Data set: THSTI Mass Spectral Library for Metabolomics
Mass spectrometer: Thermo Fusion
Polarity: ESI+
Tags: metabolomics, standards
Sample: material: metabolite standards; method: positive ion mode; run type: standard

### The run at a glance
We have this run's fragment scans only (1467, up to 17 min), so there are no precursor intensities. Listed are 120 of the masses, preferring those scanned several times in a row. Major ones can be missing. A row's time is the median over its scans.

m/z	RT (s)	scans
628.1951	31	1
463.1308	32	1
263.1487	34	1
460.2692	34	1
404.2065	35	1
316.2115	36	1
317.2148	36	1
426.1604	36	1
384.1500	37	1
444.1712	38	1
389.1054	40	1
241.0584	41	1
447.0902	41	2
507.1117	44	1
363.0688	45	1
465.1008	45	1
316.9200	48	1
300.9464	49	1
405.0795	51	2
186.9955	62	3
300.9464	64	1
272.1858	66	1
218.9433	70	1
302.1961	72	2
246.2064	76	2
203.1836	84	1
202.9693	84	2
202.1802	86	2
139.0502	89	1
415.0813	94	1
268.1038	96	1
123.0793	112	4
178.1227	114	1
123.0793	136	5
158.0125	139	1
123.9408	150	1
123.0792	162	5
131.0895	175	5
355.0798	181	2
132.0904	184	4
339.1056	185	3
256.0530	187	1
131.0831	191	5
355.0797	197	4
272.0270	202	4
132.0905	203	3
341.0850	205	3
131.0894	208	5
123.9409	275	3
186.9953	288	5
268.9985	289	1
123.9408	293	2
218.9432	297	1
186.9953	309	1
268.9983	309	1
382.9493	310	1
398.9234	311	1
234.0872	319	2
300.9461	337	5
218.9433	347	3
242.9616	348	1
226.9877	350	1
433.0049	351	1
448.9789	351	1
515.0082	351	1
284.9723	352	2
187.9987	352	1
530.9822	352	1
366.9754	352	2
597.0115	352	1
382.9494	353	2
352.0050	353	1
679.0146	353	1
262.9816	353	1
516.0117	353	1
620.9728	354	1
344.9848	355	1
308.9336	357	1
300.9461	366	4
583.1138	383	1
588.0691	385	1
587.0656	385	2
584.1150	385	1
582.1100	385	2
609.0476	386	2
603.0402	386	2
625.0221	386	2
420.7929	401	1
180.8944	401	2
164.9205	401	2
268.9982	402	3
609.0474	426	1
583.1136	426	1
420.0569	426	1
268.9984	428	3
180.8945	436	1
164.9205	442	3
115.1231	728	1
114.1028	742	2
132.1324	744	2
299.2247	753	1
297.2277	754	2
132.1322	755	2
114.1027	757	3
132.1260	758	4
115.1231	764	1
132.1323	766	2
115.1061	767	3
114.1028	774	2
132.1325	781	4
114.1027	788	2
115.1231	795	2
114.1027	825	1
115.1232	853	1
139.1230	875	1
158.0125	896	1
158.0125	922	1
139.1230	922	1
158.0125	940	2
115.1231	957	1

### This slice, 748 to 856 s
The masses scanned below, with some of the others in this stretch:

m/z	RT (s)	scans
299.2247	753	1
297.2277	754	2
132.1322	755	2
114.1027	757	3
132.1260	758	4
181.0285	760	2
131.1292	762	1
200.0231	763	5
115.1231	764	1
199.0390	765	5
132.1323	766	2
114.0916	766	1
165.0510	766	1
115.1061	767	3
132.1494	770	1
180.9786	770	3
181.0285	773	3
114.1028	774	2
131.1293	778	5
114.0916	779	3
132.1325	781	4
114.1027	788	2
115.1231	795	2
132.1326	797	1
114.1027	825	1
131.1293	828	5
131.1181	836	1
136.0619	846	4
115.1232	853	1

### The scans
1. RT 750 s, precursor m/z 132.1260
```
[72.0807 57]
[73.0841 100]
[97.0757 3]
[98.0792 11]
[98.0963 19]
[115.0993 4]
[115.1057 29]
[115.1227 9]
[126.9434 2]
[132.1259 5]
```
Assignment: By mass alone: 115.1227 C6H15N2+, 72.0807 C4H10N+.

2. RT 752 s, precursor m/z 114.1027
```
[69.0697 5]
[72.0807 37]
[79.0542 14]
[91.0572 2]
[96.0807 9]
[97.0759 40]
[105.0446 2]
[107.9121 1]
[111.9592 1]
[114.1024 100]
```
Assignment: Ion C5H12N3+, likely [M+H]+ of C5H11N3; structure open.
Chance of each structure for C5H11N3 [M+H]+: pyrrolidine-1-carboximidamide, N=C(N)N1CCCC1 20% | 2-(2-methylprop-1-enyl)guanidine, CC(C)=CN=C(N)N 4% | 4,5,6,7-tetrahydro-1H-1,3-diazepin-2-amine, NC1=NCCCCN1 3% | other 73%
Peak formulas, by exact mass: 72.0807: C4H10N+ (CH2N2 lost) | 97.0759: C5H9N2+ (NH3 lost) | 114.1024: precursor

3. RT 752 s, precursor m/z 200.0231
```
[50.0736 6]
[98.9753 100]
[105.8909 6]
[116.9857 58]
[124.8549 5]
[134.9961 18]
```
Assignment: Likely inorganic or metal-containing ion.

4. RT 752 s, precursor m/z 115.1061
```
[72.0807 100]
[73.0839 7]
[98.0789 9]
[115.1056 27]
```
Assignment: Ion C5H12N3+, likely [M+H]+ of C5H11N3; structure open. What was isolated is the M+1 isotope of that ion.

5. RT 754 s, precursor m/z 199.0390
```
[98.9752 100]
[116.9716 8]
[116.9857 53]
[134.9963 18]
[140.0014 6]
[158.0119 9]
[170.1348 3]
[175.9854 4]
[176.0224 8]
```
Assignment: Likely inorganic or metal-containing ion.

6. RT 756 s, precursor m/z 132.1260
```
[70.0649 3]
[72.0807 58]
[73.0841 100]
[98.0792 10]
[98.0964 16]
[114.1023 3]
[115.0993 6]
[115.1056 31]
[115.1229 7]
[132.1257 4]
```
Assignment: By mass alone: 115.1229 C6H15N2+, 72.0807 C4H10N+.

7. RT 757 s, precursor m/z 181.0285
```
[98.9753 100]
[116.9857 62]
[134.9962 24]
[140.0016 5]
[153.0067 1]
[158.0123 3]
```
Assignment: Probably not a sample metabolite as such: calcium adduct ion, CaC6H9N2O2+.

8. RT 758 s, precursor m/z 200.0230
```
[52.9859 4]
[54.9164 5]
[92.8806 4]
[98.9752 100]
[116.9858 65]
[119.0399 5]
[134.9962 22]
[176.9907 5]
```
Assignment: Likely inorganic or metal-containing ion.

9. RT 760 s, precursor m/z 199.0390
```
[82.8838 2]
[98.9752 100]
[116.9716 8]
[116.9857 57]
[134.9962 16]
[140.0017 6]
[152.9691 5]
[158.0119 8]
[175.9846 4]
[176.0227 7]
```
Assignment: Likely inorganic or metal-containing ion.

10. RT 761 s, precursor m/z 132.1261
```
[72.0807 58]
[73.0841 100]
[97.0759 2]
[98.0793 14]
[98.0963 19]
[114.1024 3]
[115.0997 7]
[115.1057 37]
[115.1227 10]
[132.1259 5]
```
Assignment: By mass alone: 115.1227 C6H15N2+, 72.0807 C4H10N+.

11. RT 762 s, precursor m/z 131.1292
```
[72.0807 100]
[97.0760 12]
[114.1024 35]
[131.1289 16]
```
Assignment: Best structure, with high confidence: Agmatine, N=C(N)NCCCCN (C5H14N4, [M+H]+). Class: Organonitrogen compounds.
Chance of each structure for C5H14N4 [M+H]+: Agmatine, N=C(N)NCCCCN 92% | other 8%
Peak formulas, by exact mass: 72.0807: C4H10N+ (*CCCCN) | 114.1024: C5H12N3+ (NH3 lost) | 131.1289: precursor

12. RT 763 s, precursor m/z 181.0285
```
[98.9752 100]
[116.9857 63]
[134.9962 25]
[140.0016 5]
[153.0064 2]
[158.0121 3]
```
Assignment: Likely inorganic or metal-containing ion.

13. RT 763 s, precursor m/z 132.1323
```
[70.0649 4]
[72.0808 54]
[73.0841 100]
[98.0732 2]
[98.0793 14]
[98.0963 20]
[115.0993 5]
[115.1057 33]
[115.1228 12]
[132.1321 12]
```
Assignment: Composition C5H15N4+; not identified further. What was isolated is the M+1 isotope of that ion.

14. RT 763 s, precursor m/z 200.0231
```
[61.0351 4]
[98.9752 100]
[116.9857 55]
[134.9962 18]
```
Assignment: Likely inorganic or metal-containing ion.

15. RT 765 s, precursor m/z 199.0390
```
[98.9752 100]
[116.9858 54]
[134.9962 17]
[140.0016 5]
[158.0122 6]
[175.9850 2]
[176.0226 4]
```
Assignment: Likely inorganic or metal-containing ion.

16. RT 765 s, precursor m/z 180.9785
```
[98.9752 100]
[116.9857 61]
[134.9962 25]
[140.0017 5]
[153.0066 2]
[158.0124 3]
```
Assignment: Likely inorganic or metal-containing ion.

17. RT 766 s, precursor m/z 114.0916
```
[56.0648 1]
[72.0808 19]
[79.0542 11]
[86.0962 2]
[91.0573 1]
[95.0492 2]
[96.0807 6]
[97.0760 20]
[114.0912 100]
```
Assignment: Ion C6H12NO+, likely [M+H]+ of C6H11NO; structure open.
Chance of each structure for C6H11NO [M+H]+: Caprolactam, OC1=NCCCCC1 34% | 1-(1-amino-2-methylcyclopropyl)ethanone, CC(=O)C1(N)CC1C 6% | N-acetylpyrrolidine, CC(=O)N1CCCC1 4% | other 56%
Peak formulas, by exact mass: 72.0808: C4H10N+ (C2H2O lost) | 79.0542: C6H7+ (H2O + NH3 lost) | 86.0962: C5H12N+ (CO lost) | 96.0807: C6H10N+ (H2O lost) | 114.0912: precursor

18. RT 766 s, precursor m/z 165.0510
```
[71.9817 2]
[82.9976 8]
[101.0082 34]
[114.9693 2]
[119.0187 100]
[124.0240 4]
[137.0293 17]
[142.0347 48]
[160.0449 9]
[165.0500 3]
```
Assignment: Probably not a sample metabolite as such: magnesium adduct ion, MgC6H9N2O2+.

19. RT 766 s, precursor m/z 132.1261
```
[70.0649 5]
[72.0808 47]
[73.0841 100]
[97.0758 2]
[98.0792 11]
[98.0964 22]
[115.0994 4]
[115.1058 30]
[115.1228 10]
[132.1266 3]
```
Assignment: By mass alone: 115.1228 C6H15N2+, 72.0808 C4H10N+.

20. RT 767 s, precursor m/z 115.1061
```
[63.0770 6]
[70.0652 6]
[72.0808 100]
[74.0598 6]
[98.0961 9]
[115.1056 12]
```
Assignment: No annotation.

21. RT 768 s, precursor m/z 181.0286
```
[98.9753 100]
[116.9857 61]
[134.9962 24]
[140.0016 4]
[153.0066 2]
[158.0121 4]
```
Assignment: Likely inorganic or metal-containing ion.

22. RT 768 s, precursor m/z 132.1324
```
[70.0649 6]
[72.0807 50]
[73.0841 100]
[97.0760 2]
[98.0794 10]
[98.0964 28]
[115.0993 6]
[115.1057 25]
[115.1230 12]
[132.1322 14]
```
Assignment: Composition C5H15N4+; not identified further. What was isolated is the M+1 isotope of that ion.

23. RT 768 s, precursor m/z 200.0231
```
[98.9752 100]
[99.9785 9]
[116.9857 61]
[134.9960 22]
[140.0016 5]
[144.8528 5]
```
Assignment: Likely inorganic or metal-containing ion.

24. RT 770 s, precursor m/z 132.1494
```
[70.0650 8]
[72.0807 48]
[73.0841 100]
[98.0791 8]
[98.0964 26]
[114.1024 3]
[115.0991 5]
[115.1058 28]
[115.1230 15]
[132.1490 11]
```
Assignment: Ion C6H18N3+, likely [M+H]+ of C6H17N3; structure open. Much of the strong signal is not assigned to this ion.

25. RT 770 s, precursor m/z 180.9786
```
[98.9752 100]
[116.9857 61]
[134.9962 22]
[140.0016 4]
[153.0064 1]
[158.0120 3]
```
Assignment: Likely inorganic or metal-containing ion.

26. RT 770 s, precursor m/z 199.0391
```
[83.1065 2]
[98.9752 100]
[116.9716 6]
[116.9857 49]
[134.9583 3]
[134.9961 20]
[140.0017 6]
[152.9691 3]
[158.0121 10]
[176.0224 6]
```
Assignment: Likely inorganic or metal-containing ion.

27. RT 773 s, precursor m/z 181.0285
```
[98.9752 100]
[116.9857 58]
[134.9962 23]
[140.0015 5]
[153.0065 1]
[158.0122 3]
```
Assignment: Likely inorganic or metal-containing ion.

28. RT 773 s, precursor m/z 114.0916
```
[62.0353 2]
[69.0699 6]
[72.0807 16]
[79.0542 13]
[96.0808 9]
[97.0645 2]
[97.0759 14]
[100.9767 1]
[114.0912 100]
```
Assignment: [M+H]+ of C6H11NO; best candidate, uncertain: Caprolactam, OC1=NCCCCC1.
Chance of each structure for C6H11NO [M+H]+: Caprolactam, OC1=NCCCCC1 68% | other 32%
Peak formulas, by exact mass: 69.0699: C5H9+ (CH3NO lost) | 72.0807: C4H10N+ (C2H2O lost) | 79.0542: C6H7+ (H2O + NH3 lost) | 96.0808: C6H10N+ (H2O lost) | 97.0645: C6H9O+ (NH3 lost) | 114.0912: precursor

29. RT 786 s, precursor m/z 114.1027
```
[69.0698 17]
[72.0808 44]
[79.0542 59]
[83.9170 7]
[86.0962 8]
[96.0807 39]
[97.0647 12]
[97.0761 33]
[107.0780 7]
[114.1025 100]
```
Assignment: Ion C5H12N3+, likely [M+H]+ of C5H11N3; structure open.

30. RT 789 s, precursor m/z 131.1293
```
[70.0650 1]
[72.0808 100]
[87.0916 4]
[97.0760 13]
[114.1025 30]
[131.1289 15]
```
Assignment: Best structure, with high confidence: Agmatine, N=C(N)NCCCCN (C5H14N4, [M+H]+). Class: Organonitrogen compounds.
Chance of each structure for C5H14N4 [M+H]+: Agmatine, N=C(N)NCCCCN 92% | other 8%
Peak formulas, by exact mass: 72.0808: C4H10N+ (*CCCCN) | 114.1025: C5H12N3+ (NH3 lost) | 131.1289: precursor

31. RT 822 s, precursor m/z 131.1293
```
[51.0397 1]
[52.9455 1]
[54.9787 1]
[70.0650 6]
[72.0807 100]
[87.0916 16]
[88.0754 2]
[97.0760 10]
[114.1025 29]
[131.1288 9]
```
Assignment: Ion C5H15N4+, likely [M+H]+ of C5H14N4; structure open. Class: Organonitrogen compounds.
Chance of each structure for C5H14N4 [M+H]+: Agmatine, N=C(N)NCCCCN 22% | other 78%
Peak formulas, by exact mass: 70.0650: C4H8N+ (CH7N3 lost) | 72.0807: C4H10N+ (CH5N3 lost) | 87.0916: C4H11N2+ (CH4N2 lost) | 114.1025: C5H12N3+ (NH3 lost) | 131.1288: precursor

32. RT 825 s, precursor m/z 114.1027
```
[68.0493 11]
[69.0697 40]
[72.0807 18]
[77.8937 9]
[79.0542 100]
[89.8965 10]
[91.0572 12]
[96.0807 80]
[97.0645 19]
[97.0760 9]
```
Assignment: Ion C5H12N3+, likely [M+H]+ of C5H11N3; structure open.

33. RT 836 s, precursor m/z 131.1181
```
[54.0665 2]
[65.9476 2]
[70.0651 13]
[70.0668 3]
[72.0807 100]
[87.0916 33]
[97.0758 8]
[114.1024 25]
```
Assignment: Ion C6H15N2O+, likely [M+H]+ of C6H14N2O; structure open.
Peak formulas, by exact mass: 70.0651: C4H8N+ (C2H7NO lost) | 72.0807: C4H10N+ (C2H5NO lost) | 87.0916: C4H11N2+ (C2H4O lost) | 97.0758: C5H9N2+

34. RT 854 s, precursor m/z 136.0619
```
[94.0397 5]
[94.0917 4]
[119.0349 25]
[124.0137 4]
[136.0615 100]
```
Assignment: Composition C5H6N5+; not identified further. Class: Imidazopyrimidines.
Peak formulas, by exact mass: 94.0397: C4H4N3+ (CH2N2 lost) | 119.0349: C5H3N4+ (NH3 lost) | 136.0615: precursor

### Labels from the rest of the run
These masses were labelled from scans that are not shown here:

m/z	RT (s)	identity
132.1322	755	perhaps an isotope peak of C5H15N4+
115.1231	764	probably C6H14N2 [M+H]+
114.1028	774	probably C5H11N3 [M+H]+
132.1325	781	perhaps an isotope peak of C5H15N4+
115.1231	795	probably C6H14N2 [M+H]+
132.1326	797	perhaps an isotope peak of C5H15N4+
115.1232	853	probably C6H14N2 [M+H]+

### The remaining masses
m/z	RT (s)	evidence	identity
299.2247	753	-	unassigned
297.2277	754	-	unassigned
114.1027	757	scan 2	probably C5H11N3 [M+H]+
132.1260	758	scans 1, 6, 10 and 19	unassigned
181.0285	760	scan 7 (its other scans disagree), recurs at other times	probably a calcium adduct ion (perhaps background, or a peak's tail)
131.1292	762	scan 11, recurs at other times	Agmatine, C5H14N4 [M+H]+ (perhaps background, or a peak's tail)
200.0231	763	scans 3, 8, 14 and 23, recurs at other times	probably an inorganic or metal-containing ion (perhaps background, or a peak's tail)
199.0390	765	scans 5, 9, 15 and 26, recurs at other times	probably an inorganic or metal-containing ion (perhaps background, or a peak's tail)
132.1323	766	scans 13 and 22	perhaps an isotope peak of C5H15N4+
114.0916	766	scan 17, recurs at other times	probably C6H11NO [M+H]+ (perhaps background, or a peak's tail)
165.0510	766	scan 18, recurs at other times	probably a magnesium adduct ion (perhaps background, or a peak's tail)
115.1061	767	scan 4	perhaps an isotope peak of C5H12N3+
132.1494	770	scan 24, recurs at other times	probably C6H17N3 [M+H]+ (the spectrum may be mixed) (perhaps background, or a peak's tail)
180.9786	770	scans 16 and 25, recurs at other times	probably an inorganic or metal-containing ion (perhaps background, or a peak's tail)
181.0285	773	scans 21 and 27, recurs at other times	probably an inorganic or metal-containing ion (perhaps background, or a peak's tail)
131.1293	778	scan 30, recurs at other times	Agmatine, C5H14N4 [M+H]+ (perhaps background, or a peak's tail)
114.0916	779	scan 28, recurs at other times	tentatively Caprolactam, C6H11NO [M+H]+, usually a lab contaminant (perhaps background, or a peak's tail)
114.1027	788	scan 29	probably C5H11N3 [M+H]+
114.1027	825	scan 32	probably C5H11N3 [M+H]+
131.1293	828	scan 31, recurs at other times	probably C5H14N4 [M+H]+ (perhaps background, or a peak's tail)
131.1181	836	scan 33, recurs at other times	probably C6H14N2O [M+H]+ (perhaps background, or a peak's tail)
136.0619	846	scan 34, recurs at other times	C5H6N5+ (perhaps background, or a peak's tail)